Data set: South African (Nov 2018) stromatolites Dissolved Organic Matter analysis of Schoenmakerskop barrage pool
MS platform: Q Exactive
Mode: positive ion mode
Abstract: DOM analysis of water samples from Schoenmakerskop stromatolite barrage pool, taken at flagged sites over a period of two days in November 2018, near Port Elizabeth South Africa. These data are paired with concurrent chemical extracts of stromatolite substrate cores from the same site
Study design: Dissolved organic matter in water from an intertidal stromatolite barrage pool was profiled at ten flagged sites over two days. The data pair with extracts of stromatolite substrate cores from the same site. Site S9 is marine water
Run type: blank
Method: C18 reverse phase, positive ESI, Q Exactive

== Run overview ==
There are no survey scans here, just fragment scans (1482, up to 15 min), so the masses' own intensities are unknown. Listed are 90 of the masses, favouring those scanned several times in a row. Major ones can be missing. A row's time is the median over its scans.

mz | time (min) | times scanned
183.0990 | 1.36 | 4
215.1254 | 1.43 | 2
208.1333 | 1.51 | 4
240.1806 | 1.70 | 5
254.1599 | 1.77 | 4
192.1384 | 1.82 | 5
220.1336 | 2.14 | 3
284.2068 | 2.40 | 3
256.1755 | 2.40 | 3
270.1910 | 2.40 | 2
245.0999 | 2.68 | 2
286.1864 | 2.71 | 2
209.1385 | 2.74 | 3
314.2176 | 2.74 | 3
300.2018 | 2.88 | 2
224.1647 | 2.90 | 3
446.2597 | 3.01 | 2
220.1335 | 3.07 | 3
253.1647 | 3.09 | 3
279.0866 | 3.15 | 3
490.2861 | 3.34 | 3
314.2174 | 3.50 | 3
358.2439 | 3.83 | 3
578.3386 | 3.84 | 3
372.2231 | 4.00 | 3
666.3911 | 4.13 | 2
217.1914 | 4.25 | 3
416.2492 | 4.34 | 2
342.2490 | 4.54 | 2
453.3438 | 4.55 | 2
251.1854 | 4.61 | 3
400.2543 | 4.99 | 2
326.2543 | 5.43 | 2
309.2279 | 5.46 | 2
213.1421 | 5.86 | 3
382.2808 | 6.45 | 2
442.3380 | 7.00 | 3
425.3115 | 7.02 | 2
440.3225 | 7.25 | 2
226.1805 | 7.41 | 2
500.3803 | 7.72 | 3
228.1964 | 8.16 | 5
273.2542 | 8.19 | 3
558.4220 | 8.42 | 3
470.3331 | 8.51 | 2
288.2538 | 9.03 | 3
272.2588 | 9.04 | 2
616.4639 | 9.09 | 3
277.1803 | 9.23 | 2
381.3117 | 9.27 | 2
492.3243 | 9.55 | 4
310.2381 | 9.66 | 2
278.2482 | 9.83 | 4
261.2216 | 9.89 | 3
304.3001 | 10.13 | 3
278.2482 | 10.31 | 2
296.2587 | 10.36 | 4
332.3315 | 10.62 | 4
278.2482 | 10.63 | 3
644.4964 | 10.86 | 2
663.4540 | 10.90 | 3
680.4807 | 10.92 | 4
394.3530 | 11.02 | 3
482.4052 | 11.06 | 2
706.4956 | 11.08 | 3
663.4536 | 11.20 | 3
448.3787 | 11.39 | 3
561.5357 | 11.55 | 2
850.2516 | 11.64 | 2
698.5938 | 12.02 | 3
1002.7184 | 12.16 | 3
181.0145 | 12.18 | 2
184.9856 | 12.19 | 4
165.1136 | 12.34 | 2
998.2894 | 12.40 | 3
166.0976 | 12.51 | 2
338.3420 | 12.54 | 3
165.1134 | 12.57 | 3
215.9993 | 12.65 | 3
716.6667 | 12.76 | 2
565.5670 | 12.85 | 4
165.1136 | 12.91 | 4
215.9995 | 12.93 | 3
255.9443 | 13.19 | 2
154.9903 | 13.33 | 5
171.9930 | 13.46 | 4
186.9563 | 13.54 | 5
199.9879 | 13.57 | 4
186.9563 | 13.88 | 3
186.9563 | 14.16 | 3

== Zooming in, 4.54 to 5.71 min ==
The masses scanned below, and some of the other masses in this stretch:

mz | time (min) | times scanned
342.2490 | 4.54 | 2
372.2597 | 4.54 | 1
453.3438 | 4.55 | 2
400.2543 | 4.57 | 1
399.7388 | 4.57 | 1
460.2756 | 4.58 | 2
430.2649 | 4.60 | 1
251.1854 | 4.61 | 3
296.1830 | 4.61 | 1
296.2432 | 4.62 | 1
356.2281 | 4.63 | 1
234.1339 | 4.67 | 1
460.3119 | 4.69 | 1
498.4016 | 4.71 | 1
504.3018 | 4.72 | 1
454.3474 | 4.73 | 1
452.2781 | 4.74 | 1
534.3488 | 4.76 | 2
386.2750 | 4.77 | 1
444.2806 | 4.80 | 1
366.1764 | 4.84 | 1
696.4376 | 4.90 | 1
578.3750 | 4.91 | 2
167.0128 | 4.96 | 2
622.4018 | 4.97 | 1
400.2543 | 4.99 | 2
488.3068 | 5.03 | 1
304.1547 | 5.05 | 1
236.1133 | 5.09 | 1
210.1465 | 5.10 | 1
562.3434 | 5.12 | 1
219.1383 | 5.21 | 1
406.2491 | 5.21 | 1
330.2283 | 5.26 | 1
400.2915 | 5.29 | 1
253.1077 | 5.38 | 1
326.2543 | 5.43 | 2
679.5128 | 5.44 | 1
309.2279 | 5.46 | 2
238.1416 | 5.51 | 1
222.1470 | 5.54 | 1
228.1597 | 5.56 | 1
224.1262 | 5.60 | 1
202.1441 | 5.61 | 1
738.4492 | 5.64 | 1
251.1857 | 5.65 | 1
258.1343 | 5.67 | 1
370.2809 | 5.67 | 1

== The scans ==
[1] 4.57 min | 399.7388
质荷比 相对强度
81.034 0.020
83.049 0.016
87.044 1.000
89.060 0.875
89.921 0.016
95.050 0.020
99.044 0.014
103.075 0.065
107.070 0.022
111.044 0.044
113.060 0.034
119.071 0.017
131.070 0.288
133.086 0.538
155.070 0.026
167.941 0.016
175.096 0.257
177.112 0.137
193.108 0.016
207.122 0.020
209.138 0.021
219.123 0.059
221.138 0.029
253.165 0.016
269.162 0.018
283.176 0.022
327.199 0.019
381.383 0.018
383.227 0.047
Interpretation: Fragments with one fitting formula: 133.086 C6H13O3+, 131.070 C6H11O3+, 103.075 C5H11O2+, 89.060 C4H9O2+, 87.044 C4H7O2+.

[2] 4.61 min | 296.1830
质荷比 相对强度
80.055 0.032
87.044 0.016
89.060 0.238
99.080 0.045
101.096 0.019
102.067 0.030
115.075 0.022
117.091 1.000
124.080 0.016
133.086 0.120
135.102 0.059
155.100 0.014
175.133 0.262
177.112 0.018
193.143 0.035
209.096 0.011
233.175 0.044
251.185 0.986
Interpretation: Ranked ion formulas (unconfirmed): C14H27NNaO4+ 0.08. Fragments with one fitting formula: 135.102 C6H15O3+, 133.086 C6H13O3+, 117.091 C6H13O2+, 89.060 C4H9O2+.

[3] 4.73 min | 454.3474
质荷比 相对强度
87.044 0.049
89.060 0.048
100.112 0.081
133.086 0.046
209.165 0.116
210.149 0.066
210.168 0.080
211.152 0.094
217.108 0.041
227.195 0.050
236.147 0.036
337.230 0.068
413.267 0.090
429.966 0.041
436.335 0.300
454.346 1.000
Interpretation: The ion is C24H45N4O4+. What was isolated is the M+1 isotope of that ion.

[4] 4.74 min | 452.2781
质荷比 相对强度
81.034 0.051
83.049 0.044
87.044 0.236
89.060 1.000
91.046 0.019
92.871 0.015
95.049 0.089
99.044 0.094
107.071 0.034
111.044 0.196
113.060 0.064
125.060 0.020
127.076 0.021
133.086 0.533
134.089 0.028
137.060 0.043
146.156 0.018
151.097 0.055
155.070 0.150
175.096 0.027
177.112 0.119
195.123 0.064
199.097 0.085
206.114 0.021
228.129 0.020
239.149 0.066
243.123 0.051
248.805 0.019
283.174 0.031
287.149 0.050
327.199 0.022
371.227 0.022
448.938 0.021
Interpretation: Best ion formula, uncertain: C21H43NO7P+. This spectrum alone may not be enough to confirm it. Confidence 0.55.
Peaks:
  81.034 C5H5O+
  83.049 C5H7O+
  87.044 C4H7O2+
  89.060 C4H9O2+
  95.049 C6H7O+
  99.044 C5H7O2+
  111.044 C6H7O2+
  113.060 C6H9O2+
  133.086 C6H13O3+
  137.060 C8H9O2+
  151.097 C6H15O4+
  155.070 C8H11O3+
  177.112 C8H17O4+
  199.097 C10H15O4+

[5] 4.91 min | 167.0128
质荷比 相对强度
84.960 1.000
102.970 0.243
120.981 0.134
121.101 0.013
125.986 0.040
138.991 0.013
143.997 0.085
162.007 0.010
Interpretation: Likely inorganic or metal-containing ion. Confidence 0.80.

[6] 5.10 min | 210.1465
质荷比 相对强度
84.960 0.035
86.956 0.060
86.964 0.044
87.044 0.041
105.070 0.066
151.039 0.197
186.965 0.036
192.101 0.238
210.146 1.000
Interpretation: Fragments with one fitting formula: 87.044 C4H7O2+.

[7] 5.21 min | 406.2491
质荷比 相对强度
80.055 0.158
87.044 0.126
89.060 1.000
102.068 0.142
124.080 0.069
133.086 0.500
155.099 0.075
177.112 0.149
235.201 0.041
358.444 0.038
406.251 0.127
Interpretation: Fragments with one fitting formula: 133.086 C6H13O3+, 89.060 C4H9O2+, 87.044 C4H7O2+.

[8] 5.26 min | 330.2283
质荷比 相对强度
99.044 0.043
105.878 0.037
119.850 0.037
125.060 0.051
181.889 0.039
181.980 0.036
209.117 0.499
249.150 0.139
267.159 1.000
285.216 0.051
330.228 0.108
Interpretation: [M+NH4]+ of C17H28O5, probably Arteether, CCOC1OC2OC3(C)CCC4C(C)CCC(C1C)C24OO3. Confidence 0.86. Likely class: Prenol lipids.
Peaks:
  99.044 C5H7O2+
  125.060 C7H9O2+
  249.150 C15H21O3+
  267.159 C15H23O4+
  330.228 C17H32NO5+ precursor
Possible structures for C17H28O5 [M+NH4]+ (probability):
  Arteether, CCOC1OC2OC3(C)CCC4C(C)CCC(C1C)C24OO3: 0.86
  something else: 0.14

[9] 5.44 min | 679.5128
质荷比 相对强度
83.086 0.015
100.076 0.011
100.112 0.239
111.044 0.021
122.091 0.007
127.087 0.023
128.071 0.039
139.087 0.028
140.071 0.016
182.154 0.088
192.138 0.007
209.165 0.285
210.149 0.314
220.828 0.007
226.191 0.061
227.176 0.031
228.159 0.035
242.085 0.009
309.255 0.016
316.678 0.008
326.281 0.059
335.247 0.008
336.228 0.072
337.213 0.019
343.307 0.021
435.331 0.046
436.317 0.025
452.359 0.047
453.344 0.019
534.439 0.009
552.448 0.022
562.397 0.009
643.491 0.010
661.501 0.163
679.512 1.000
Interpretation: [M+H]+ of C36H66N6O6; a weak lead is O=C1CCCCC(=O)NCCCCCCNC(=O)CCCCC(=O)NCCCCCCNC(=O)CCCCC(=O)NCCCCCCN1 or something close to it. Confidence 0.51. Likely class: Lactams.
Peaks:
  83.086 C6H11+
  100.112 C6H14N+
  111.044 C6H7O2+
  127.087 C6H11N2O+
  128.071 C6H10NO2+
  139.087 C7H11N2O+
  140.071 C7H10NO2+
  182.154 C11H20NO+
  209.165 C12H21N2O+
  210.149 C12H20NO2+
  226.191 C12H24N3O+
  227.176 C12H23N2O2+
  228.159 C12H22NO3+
  326.281 C18H36N3O2+
  336.228 C18H30N3O3+
  343.307 C18H39N4O2+
  435.331 C24H43N4O3+
  436.317 C24H42N3O4+
  452.359 C24H46N5O3+
  453.344 C24H45N4O4+
  552.448 C30H58N5O4+
  661.501 C36H65N6O5+
  679.512 C36H67N6O6+ precursor
Possible structures for C36H66N6O6 [M+H]+ (probability):
  O=C1CCCCC(=O)NCCCCCCNC(=O)CCCCC(=O)NCCCCCCNC(=O)CCCCC(=O)NCCCCCCN1: 0.35
  something else: 0.65

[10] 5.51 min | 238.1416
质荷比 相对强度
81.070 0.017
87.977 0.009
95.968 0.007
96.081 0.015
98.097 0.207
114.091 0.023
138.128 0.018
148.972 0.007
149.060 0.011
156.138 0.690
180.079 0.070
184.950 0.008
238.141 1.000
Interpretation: Likely formula C11H21NO3 ([M+Na]+, ion C11H21NNaO3+). Another ion of the same compound would help confirm this. Confidence 0.83.
Peaks:
  98.097 C6H12N+
  156.138 C9H18NO+
  238.141 C11H21NNaO3+ precursor

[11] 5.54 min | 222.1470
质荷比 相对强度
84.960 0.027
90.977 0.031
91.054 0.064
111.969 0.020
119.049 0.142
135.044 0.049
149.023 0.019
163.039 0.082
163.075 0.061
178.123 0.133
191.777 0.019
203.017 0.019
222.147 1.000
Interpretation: Best ion formula, uncertain: C11H21NNaO2+.

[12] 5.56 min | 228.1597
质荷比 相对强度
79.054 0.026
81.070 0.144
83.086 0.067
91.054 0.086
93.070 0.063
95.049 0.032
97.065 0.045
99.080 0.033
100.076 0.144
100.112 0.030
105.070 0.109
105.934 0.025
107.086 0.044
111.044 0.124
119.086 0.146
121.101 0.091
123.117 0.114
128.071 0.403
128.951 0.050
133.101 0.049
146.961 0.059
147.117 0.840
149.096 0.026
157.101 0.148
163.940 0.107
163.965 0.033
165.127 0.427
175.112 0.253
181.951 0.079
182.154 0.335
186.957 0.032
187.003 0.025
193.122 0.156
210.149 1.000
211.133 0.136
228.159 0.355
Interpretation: The ion is C12H22NO3+. Confidence 1.00.
Peaks:
  81.070 C6H9+
  83.086 C6H11+
  91.054 C7H7+
  93.070 C7H9+
  97.065 C6H9O+
  100.076 C5H10NO+
  105.070 C8H9+
  107.086 C8H11+
  111.044 C6H7O2+
  119.086 C9H11+
  121.101 C9H13+
  123.117 C9H15+
  128.071 C6H10NO2+
  133.101 C10H13+
  147.117 C11H15+
  157.101 C12H13+
  165.127 C11H17O+
  175.112 C12H15O+
  182.154 C11H20NO+
  193.122 C12H17O2+
  210.149 C12H20NO2+
  211.133 C12H19O3+
  228.159 C12H22NO3+ precursor

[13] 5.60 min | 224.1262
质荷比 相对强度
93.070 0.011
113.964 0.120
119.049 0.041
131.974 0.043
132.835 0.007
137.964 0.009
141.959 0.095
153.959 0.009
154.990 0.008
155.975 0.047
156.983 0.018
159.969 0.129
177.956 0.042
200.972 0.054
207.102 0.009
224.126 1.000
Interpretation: The ion is C10H19NNaO3+. Another ion of the same compound would help confirm this.

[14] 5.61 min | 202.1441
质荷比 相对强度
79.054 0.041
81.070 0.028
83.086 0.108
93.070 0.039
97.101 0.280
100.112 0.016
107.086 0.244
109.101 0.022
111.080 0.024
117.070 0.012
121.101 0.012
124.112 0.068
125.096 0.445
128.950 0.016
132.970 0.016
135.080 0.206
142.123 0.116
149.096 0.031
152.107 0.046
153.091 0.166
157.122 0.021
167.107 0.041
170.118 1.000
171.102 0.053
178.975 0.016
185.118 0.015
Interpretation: The ion is C10H20NO3+. Confidence 1.00. Likely class: Fatty Acyls.
Peaks:
  79.054 C6H7+
  83.086 C6H11+
  97.101 C7H13+
  107.086 C8H11+
  124.112 C8H14N+
  125.096 C8H13O+
  135.080 C9H11O+
  142.123 C8H16NO+
  152.107 C9H14NO+
  153.091 C9H13O2+
  167.107 C10H15O2+
  170.118 C9H16NO2+
  171.102 C9H15O3+

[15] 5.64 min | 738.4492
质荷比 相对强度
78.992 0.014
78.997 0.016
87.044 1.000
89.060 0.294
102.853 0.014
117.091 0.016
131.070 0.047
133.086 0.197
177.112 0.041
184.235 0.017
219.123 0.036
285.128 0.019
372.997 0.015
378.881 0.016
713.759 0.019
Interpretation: Likely formula C32H64O17 ([M+NH4]+, ion C32H68NO17+). Confidence 0.96. Likely class: Organooxygen compounds.
Peaks:
  87.044 C4H7O2+
  89.060 C4H9O2+
  131.070 C6H11O3+
  133.086 C6H13O3+
  177.112 C8H17O4+
Possible structures for C32H64O17 [M+NH4]+ (probability):
  CC(=O)OCCOCCOCCOCCOCCOCCOCCOCCOCCOCCOCCOCCOCCOCCOCCO: 0.44
  something else: 0.56

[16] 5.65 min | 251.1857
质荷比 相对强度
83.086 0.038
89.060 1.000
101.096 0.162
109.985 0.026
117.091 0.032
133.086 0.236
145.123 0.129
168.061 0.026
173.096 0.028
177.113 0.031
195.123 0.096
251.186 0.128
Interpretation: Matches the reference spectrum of Tetraethyleneglycol monobutyl ether. Formula C12H26O5, ion [M+H]+, structure CCCCOCCOCCOCCOCCO.
Peaks:
  83.086 C6H11+
  89.060 C4H9O2+
  101.096 C6H13O+
  117.091 C6H13O2+
  133.086 C6H13O3+
  145.123 C8H17O2+
  177.113 C8H17O4+
  195.123 C8H19O5+
  251.186 C12H27O5+ precursor

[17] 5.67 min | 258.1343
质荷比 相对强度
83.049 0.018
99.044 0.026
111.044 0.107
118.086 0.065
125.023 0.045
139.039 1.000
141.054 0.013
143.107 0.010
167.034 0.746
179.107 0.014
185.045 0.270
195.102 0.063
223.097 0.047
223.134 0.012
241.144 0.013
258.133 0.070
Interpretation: Likely formula C12H16O5 ([M+NH4]+, ion C12H20NO5+). Confidence 0.97.
Peaks:
  111.044 C6H7O2+
  125.023 C6H5O3+
  139.039 C7H7O3+
  185.045 C8H9O5+
  195.102 C11H15O3+
  223.097 C12H15O4+
  258.133 C12H20NO5+ precursor

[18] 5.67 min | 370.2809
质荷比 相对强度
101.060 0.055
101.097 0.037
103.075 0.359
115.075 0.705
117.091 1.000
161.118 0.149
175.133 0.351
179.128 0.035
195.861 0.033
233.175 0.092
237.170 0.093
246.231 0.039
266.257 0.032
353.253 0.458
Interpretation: Likely formula C17H36O7 ([M+NH4]+, ion C17H40NO7+). Confidence 0.99. Likely class: Organooxygen compounds.
Peaks:
  101.060 C5H9O2+
  103.075 C5H11O2+
  115.075 C6H11O2+
  117.091 C6H13O2+
  161.118 C8H17O3+
  175.133 C9H19O3+
  237.170 C11H25O5+
  353.253 C17H37O7+

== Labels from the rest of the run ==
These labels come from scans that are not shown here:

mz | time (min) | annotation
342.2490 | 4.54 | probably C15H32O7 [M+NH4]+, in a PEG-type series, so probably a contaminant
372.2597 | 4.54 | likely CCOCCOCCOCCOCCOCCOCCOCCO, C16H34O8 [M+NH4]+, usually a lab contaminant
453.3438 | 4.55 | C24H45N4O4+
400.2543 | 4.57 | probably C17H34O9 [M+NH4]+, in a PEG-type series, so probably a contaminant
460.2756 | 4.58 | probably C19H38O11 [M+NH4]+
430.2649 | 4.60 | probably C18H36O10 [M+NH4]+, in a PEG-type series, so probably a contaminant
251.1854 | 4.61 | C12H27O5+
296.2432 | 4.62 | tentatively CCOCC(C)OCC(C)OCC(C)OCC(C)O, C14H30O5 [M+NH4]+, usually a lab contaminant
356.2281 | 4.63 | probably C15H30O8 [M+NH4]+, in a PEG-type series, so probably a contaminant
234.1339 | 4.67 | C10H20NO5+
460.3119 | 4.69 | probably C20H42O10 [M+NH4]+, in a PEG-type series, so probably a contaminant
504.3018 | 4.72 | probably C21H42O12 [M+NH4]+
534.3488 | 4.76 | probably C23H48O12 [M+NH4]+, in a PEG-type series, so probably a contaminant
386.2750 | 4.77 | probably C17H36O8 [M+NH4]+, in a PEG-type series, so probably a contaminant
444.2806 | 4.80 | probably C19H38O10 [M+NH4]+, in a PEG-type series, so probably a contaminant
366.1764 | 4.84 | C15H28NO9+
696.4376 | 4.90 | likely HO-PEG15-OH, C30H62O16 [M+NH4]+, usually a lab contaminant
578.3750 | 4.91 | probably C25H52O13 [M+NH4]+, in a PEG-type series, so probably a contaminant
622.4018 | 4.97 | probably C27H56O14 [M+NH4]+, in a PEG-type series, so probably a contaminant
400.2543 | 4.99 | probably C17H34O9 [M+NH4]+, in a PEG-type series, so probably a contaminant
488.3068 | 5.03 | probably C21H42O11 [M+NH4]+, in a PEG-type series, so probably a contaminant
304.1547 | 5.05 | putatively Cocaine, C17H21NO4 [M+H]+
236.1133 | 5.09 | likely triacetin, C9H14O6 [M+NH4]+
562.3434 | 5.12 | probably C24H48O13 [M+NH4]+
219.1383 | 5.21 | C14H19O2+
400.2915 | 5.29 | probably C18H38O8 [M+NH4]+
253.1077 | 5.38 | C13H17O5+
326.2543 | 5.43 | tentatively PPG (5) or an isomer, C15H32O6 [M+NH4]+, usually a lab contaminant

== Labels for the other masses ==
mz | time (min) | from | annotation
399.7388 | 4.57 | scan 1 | unassigned
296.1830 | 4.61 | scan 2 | unassigned
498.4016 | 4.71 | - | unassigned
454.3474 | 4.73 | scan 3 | perhaps an isotope peak of C24H45N4O4+
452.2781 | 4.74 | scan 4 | tentatively C21H43NO7P+
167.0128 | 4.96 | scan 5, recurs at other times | probably an inorganic or metal-containing ion (perhaps background, or a peak's tail)
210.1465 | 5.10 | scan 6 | unassigned
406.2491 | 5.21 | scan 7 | unassigned
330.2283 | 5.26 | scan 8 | likely Arteether, C17H28O5 [M+NH4]+
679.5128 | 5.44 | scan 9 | tentatively O=C1CCCCC(=O)NCCCCCCNC(=O)CCCCC(=O)NCCCCCCNC(=O)CCCCC(=O)NCCCCCCN1 or an isomer, C36H66N6O6 [M+H]+, usually a lab contaminant
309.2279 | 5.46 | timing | probably [M+H]+ of the molecule that gives 326.2543 (tentatively PPG (5) or an isomer), usually a lab contaminant
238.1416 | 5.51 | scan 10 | probably C11H21NO3 [M+Na]+
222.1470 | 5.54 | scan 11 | tentatively C11H21NNaO2+
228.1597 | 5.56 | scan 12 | C12H22NO3+
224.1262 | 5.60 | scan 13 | probably C10H19NNaO3+
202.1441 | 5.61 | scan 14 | C10H20NO3+
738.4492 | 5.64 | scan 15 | probably C32H64O17 [M+NH4]+
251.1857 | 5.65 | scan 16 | putatively Tetraethyleneglycol monobutyl ether, C12H26O5 [M+H]+, usually a lab contaminant
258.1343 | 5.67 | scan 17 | probably C12H16O5 [M+NH4]+
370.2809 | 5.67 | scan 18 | probably C17H36O7 [M+NH4]+

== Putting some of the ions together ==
- At 5.43 min, 2 masses probably come from one molecule, tentatively PPG (5) or an isomer (C15H32O6), usually a lab contaminant: 326.2543 [M+NH4]+ and 309.2279 [M+H]+.